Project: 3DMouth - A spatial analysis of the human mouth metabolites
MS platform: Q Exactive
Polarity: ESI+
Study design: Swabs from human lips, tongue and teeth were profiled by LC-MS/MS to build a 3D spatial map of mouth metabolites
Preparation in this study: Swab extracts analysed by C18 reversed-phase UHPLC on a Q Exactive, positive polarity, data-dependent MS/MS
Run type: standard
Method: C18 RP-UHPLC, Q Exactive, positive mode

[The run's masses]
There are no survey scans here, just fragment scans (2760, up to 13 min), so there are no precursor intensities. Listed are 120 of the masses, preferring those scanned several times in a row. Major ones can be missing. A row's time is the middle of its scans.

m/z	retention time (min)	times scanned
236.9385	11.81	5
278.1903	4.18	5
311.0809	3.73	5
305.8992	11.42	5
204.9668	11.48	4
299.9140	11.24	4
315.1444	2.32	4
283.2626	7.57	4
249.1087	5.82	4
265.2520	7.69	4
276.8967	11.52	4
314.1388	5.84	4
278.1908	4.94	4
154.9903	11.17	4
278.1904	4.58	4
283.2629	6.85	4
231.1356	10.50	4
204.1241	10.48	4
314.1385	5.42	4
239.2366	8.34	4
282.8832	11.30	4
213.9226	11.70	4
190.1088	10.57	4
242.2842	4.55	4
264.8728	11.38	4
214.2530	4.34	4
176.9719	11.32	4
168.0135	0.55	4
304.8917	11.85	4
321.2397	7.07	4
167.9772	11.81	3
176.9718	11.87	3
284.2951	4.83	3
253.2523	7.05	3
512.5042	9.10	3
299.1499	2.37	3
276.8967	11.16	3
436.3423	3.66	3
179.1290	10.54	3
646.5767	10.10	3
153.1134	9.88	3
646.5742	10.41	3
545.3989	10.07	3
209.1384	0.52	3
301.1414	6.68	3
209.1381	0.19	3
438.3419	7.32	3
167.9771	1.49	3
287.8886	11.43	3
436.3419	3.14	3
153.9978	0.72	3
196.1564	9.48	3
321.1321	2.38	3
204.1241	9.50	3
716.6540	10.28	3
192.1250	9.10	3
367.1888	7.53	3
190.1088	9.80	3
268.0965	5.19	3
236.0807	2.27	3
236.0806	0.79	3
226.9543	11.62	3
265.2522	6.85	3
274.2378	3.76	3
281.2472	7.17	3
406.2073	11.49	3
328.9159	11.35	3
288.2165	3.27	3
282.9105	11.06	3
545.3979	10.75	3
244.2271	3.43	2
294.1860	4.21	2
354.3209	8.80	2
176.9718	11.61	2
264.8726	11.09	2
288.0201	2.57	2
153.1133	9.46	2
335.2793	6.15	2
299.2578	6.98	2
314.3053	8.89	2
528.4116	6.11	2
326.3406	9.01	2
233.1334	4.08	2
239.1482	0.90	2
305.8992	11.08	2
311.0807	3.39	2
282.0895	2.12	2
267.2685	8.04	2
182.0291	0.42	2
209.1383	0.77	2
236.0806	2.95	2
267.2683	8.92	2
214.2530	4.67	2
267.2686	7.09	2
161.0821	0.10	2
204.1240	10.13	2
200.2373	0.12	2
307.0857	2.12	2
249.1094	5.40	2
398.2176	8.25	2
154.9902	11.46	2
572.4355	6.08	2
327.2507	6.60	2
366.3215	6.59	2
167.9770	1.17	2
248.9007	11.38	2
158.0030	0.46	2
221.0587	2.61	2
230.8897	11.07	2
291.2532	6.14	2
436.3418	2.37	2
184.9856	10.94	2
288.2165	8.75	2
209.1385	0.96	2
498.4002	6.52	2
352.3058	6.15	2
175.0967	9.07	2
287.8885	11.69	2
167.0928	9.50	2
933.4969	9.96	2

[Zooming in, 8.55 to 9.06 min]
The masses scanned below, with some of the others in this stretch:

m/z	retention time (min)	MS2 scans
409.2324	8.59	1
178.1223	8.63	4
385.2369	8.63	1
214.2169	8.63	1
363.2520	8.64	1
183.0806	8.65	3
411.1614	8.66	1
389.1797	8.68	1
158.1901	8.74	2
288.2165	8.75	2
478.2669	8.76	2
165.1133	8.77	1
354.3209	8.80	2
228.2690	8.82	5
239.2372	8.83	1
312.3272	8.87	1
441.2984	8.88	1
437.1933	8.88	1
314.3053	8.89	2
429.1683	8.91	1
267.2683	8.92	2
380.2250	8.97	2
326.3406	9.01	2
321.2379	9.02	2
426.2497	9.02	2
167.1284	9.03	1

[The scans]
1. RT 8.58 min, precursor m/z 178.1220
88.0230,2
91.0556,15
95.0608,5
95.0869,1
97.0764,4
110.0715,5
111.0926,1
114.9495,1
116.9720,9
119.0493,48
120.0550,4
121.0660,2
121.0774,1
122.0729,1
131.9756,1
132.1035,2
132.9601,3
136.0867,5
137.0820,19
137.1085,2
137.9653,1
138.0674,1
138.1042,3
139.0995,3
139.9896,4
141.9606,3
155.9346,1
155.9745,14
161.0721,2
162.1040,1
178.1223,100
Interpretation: Likely formula C11H16NO ([M]+, ion C11H16NO+). A better scan would help confirm this.
Peak formulas, by exact mass: 178.1223 = C11H16NO+ (precursor) | 121.0660 = C8H9O+ (loss of C3H7N) | 119.0493 = C8H7O+ (loss of C3H9N) | 91.0556 = C7H7+ (loss of C4H9NO)
Chance of each structure for C11H16NO [M]+: (2-formylphenyl)methyl-trimethylazanium, C[N+](C)(C)Cc1ccccc1C=O (30%) | trimethyl(phenacyl)azanium, C[N+](C)(C)CC(=O)c1ccccc1 (17%) | (3-formylphenyl)methyl-trimethylazanium, C[N+](C)(C)Cc1cccc(C=O)c1 (15%) | (4-formylphenyl)methyl-trimethylazanium, C[N+](C)(C)Cc1ccc(C=O)cc1 (4%) | none of these (34%)

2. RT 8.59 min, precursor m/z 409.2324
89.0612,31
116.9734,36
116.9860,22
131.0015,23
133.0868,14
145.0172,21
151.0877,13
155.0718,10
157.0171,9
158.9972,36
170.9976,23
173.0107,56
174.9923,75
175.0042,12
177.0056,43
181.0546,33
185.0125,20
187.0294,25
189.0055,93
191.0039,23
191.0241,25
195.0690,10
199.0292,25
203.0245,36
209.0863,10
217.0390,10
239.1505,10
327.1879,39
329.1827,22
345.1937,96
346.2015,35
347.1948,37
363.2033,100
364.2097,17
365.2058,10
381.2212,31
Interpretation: Reads as calcium adduct ion (CaC18H38N2O4Na+).

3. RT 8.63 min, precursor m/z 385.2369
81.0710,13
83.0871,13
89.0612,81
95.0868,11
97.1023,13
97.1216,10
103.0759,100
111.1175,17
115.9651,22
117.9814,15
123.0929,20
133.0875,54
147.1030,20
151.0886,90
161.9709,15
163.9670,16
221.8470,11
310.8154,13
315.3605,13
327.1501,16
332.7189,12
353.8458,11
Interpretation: Likely formula C22H34O4 ([M+Na]+, ion C22H34NaO4+). A better scan would help confirm this.
Peak formulas, by exact mass: 147.1030 = C7H15O3+ | 111.1175 = C8H15+ | 103.0759 = C5H11O2+ | 97.1023 = C7H13+ | 95.0868 = C7H11+ | 83.0871 = C6H11+ | 81.0710 = C6H9+
Chance of each structure for C22H34O4 [M+Na]+: Diheptyl phthalate, CCCCCCCOC(=O)c1ccccc1C(=O)OCCCCCCC (9%) | diheptyl benzene-1,4-dicarboxylate, CCCCCCCOC(=O)c1ccc(C(=O)OCCCCCCC)cc1 (6%) | Diisoheptyl phthalate, CC(C)CCCCOC(=O)c1ccccc1C(=O)OCCCCC(C)C (4%) | none of these (81%)

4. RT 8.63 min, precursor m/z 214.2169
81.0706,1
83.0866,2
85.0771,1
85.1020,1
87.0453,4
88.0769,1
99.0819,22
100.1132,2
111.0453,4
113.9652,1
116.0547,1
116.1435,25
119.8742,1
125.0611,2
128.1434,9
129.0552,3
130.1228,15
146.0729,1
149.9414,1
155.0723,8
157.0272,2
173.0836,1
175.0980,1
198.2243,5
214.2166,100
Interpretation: Likely formula C13H27NO ([M+H]+, ion C13H28NO+). A better scan would help confirm this.
Peak formulas, by exact mass: 214.2166 = C13H28NO+ (precursor) | 130.1228 = C7H16NO+ (loss of C6H12) | 128.1434 = C8H18N+ (loss of C5H10O) | 116.1435 = C7H18N+ (loss of C6H10O) | 100.1132 = C6H14N+ | 99.0819 = C6H11O+ | 85.1020 = C6H13+ | 83.0866 = C6H11+ | 81.0706 = C6H9+

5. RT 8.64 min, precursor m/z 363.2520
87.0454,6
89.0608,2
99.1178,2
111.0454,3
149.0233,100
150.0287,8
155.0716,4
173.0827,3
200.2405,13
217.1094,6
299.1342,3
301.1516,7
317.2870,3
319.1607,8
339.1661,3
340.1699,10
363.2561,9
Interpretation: Tentatively Diheptyl phthalate, CCCCCCCOC(=O)c1ccccc1C(=O)OCCCCCCC or a related isomer (C22H34O4, [M+H]+).
Peak formulas, by exact mass: 363.2561 = C22H35O4+ (precursor) | 149.0233 = C8H5O3+ | 87.0454 = C4H7O2+
Chance of each structure for C22H34O4 [M+H]+: Diheptyl phthalate, CCCCCCCOC(=O)c1ccccc1C(=O)OCCCCCCC (14%) | Diisoheptyl phthalate, CC(C)CCCCOC(=O)c1ccccc1C(=O)OCCCCC(C)C (5%) | 2-O-nonyl 1-O-pentyl benzene-1,2-dicarboxylate, CCCCCCCCCOC(=O)c1ccccc1C(=O)OCCCCC (4%) | 2-tetradecoxycarbonylbenzoic acid, CCCCCCCCCCCCCCOC(=O)c1ccccc1C(=O)O (3%) | none of these (74%)

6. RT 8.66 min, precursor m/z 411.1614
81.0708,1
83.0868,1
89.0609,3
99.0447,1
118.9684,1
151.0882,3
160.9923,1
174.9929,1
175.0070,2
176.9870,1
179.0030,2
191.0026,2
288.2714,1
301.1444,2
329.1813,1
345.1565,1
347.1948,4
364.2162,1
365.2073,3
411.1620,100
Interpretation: Best ion formula, uncertain: C18H28NaO9+. Another ion of the same compound would help confirm this.

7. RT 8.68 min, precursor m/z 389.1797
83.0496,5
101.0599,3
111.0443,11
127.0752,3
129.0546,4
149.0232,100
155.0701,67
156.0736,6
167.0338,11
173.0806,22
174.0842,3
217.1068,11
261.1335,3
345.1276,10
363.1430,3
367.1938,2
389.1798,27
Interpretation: [M+H]+ of C18H28O9; best candidate, uncertain: 1,4,7,14,17-pentaoxacyclotricosane-8,13,18,23-tetrone, O=C1CCCCC(=O)OCCOC(=O)CCCCC(=O)OCCOCCO1.
Peak formulas, by exact mass: 389.1798 = C18H29O9+ (precursor) | 217.1068 = C10H17O5+ | 173.0806 = C8H13O4+ | 167.0338 = C8H7O4+ | 155.0701 = C8H11O3+ | 149.0232 = C8H5O3+ | 129.0546 = C6H9O3+ | 111.0443 = C6H7O2+ | 83.0496 = C5H7O+
Chance of each structure for C18H28O9 [M+H]+: 1,4,7,14,17-pentaoxacyclotricosane-8,13,18,23-tetrone, O=C1CCCCC(=O)OCCOC(=O)CCCCC(=O)OCCOCCO1 (64%) | none of these (36%)

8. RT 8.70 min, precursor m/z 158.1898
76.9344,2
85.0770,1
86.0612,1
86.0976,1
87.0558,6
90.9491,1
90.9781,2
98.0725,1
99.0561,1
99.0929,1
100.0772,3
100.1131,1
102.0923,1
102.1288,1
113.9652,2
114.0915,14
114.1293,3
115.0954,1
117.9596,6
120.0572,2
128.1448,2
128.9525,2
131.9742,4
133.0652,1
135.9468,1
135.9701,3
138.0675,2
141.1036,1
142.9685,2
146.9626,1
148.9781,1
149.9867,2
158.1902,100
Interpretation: By mass alone: 128.1448 C8H18N+, 102.1288 C6H16N+, 100.1131 C6H14N+, 86.0976 C5H12N+. No confident formula. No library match.

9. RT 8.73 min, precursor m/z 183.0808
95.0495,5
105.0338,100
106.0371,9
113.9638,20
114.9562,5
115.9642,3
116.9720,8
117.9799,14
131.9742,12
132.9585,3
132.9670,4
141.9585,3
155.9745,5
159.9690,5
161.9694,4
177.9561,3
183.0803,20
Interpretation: Best ion formula, uncertain: C11H12NaO+. Another ion of the same compound would help confirm this.
Peak formulas, by exact mass: 183.0803 = C11H12NaO+ (precursor) | 105.0338 = C7H5O+ (loss of C4H7Na) | 95.0495 = C6H7O+ (loss of C5H5Na)

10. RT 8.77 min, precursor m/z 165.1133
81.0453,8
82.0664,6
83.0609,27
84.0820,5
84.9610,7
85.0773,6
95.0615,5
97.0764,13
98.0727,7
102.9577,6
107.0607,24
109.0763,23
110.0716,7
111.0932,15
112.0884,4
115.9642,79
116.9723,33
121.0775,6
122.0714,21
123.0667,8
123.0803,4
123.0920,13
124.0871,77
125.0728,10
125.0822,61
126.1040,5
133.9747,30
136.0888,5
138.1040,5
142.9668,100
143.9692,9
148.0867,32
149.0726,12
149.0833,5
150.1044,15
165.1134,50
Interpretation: Best ion formula, uncertain: C8H13N4+.
Peak formulas, by exact mass: 165.1134 = C8H13N4+ (precursor) | 149.0833 = C7H9N4+ (loss of CH4) | 148.0867 = C8H10N3+ (loss of NH3) | 138.1040 = C7H12N3+ (loss of HCN) | 136.0888 = C7H10N3+ (loss of CH3N) | 126.1040 = C6H12N3+ (loss of C2HN) | 125.0822 = C5H9N4+ (loss of C3H4) | 124.0871 = C6H10N3+ (loss of C2H3N) | 123.0920 = C7H11N2+ (loss of CH2N2) | 123.0667 = C5H7N4+ (loss of C3H6) | 122.0714 = C6H8N3+ (loss of C2H5N) | 121.0775 = C7H9N2+ (loss of CH4N2) | 112.0884 = C5H10N3+ (loss of C3H3N) | 111.0932 = C6H11N2+ (loss of C2H2N2) | 110.0716 = C5H8N3+ (loss of C3H5N) | 109.0763 = C6H9N2+ (loss of C2H4N2) | 107.0607 = C6H7N2+ (loss of C2H6N2) | 98.0727 = C4H8N3+ (loss of C4H5N) | 97.0764 = C5H9N2+ (loss of C3H4N2) | 95.0615 = C5H7N2+ (loss of C3H6N2) | 85.0773 = C4H9N2+ (loss of C4H4N2) | 84.0820 = C5H10N+ (loss of C3H3N3) | 83.0609 = C4H7N2+ (loss of C4H6N2) | 82.0664 = C5H8N+ (loss of C3H5N3) | 81.0453 = C4H5N2+ (loss of C4H8N2)

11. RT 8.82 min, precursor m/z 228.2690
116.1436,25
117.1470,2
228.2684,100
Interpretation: Ion formula C15H34N+; adduct and structure open.
Peak formulas, by exact mass: 228.2684 = C15H34N+ (precursor) | 116.1436 = C7H18N+

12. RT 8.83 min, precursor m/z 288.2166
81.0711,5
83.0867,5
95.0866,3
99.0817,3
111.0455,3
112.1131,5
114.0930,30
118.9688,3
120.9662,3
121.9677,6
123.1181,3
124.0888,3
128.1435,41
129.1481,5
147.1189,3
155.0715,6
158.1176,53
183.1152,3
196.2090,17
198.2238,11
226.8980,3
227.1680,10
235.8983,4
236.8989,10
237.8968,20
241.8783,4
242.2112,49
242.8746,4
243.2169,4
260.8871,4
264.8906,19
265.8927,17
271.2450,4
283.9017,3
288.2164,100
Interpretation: Precursor loses CH2O2 to 242.2112. Tentative formulas, best first: C15H30NO4+, score 0.76. The first would be C15H29NO4 as [M+H]+. If C15H30NO4+: fragment formulas: 242.2112 C14H28NO2+, 198.2238 C13H28N+, 196.2090 C13H26N+, 158.1176 C8H16NO2+, 155.0715 C8H11O3+, 147.1189 C11H15+, 128.1435 C8H18N+, 123.1181 C9H15+, 114.0930 C6H12NO+, 112.1131 C7H14N+, 111.0455 C6H7O2+, 99.0817 C6H11O+, 95.0866 C7H11+, 83.0867 C6H11+, 81.0711 C6H9+. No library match.

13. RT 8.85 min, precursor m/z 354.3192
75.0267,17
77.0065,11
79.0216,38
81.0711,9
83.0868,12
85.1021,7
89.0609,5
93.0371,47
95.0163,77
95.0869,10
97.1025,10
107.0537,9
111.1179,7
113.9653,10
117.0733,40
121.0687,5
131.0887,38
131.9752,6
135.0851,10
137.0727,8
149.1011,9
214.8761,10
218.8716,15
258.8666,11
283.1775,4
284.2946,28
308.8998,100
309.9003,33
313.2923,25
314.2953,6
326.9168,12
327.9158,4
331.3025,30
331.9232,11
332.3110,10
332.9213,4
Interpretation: By mass alone: 111.1179 C8H15+, 97.1025 C7H13+, 95.0869 C7H11+, 85.1021 C6H13+, 83.0868 C6H11+, 81.0711 C6H9+. No confident formula. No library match.

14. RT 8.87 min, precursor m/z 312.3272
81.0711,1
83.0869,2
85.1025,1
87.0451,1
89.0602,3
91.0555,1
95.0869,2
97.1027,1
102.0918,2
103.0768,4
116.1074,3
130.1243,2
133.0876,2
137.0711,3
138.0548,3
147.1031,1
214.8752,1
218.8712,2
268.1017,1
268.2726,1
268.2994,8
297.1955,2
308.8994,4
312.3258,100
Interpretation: Likely formula C20H41NO ([M+H]+, ion C20H42NO+).

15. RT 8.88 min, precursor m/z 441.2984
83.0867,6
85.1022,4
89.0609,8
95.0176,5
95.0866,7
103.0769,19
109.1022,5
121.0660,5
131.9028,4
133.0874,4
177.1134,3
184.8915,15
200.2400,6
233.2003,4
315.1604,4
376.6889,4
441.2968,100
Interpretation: Best ion formula, uncertain: C26H42NaO4+. Another ion of the same compound would help confirm this.
Peak formulas, by exact mass: 441.2968 = C26H42NaO4+ (precursor) | 315.1604 = C17H24NaO4+ | 121.0660 = C8H9O+ | 109.1022 = C8H13+ | 103.0769 = C5H11O2+ | 95.0866 = C7H11+ | 85.1022 = C6H13+ | 83.0867 = C6H11+

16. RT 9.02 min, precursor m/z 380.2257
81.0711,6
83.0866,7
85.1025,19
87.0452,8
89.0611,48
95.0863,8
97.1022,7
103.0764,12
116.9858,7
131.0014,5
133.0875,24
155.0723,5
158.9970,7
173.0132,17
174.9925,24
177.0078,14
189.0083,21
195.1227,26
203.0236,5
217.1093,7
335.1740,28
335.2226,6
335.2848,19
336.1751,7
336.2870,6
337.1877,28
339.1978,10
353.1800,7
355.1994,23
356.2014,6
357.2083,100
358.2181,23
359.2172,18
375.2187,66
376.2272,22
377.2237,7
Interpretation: By mass alone: 97.1022 C7H13+, 89.0611 C4H9O2+, 87.0452 C4H7O2+, 85.1025 C6H13+, 83.0866 C6H11+, 81.0711 C6H9+. Commonly read as 89.0611 (polyethylene glycol unit), though other structures fit. No confident formula. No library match.

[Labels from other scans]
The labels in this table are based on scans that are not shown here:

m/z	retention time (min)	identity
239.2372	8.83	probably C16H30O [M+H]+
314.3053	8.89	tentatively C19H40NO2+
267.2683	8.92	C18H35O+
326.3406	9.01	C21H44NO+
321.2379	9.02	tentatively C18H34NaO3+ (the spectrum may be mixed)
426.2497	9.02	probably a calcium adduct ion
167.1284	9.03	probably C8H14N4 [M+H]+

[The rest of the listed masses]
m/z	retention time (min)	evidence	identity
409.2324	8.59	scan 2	probably a calcium adduct ion
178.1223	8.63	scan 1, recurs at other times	probably C11H16NO [M]+ (perhaps background, or a peak's tail)
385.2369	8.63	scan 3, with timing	probably [M+Na]+ of the molecule that gives 363.2520 (tentatively Diheptyl phthalate or an isomer), usually a lab contaminant
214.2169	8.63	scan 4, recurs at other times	probably C13H27NO [M+H]+ (perhaps background, or a peak's tail)
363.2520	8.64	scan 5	tentatively Diheptyl phthalate or an isomer, C22H34O4 [M+H]+, usually a lab contaminant
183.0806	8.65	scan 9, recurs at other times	tentatively C11H12NaO+ (perhaps background, or a peak's tail)
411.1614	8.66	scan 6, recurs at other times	tentatively C18H28NaO9+ (perhaps background, or a peak's tail)
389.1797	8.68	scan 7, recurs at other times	tentatively 1,4,7,14,17-pentaoxacyclotricosane-8,13,18,23-tetrone, C18H28O9 [M+H]+, usually a lab contaminant (perhaps background, or a peak's tail)
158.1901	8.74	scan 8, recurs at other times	unknown (perhaps background, or a peak's tail)
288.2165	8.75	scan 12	unknown
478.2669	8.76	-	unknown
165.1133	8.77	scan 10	tentatively C8H13N4+
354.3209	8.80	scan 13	unknown
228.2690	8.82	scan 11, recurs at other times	C15H34N+ (perhaps background, or a peak's tail)
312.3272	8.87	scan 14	probably C20H41NO [M+H]+
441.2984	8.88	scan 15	tentatively C26H42NaO4+
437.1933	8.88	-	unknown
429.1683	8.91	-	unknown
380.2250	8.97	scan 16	unknown

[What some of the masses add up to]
- At 8.64 min, 2 masses probably come from one molecule, tentatively Diheptyl phthalate or an isomer (C22H34O4), usually a lab contaminant: 363.2520 [M+H]+ and 385.2369 [M+Na]+.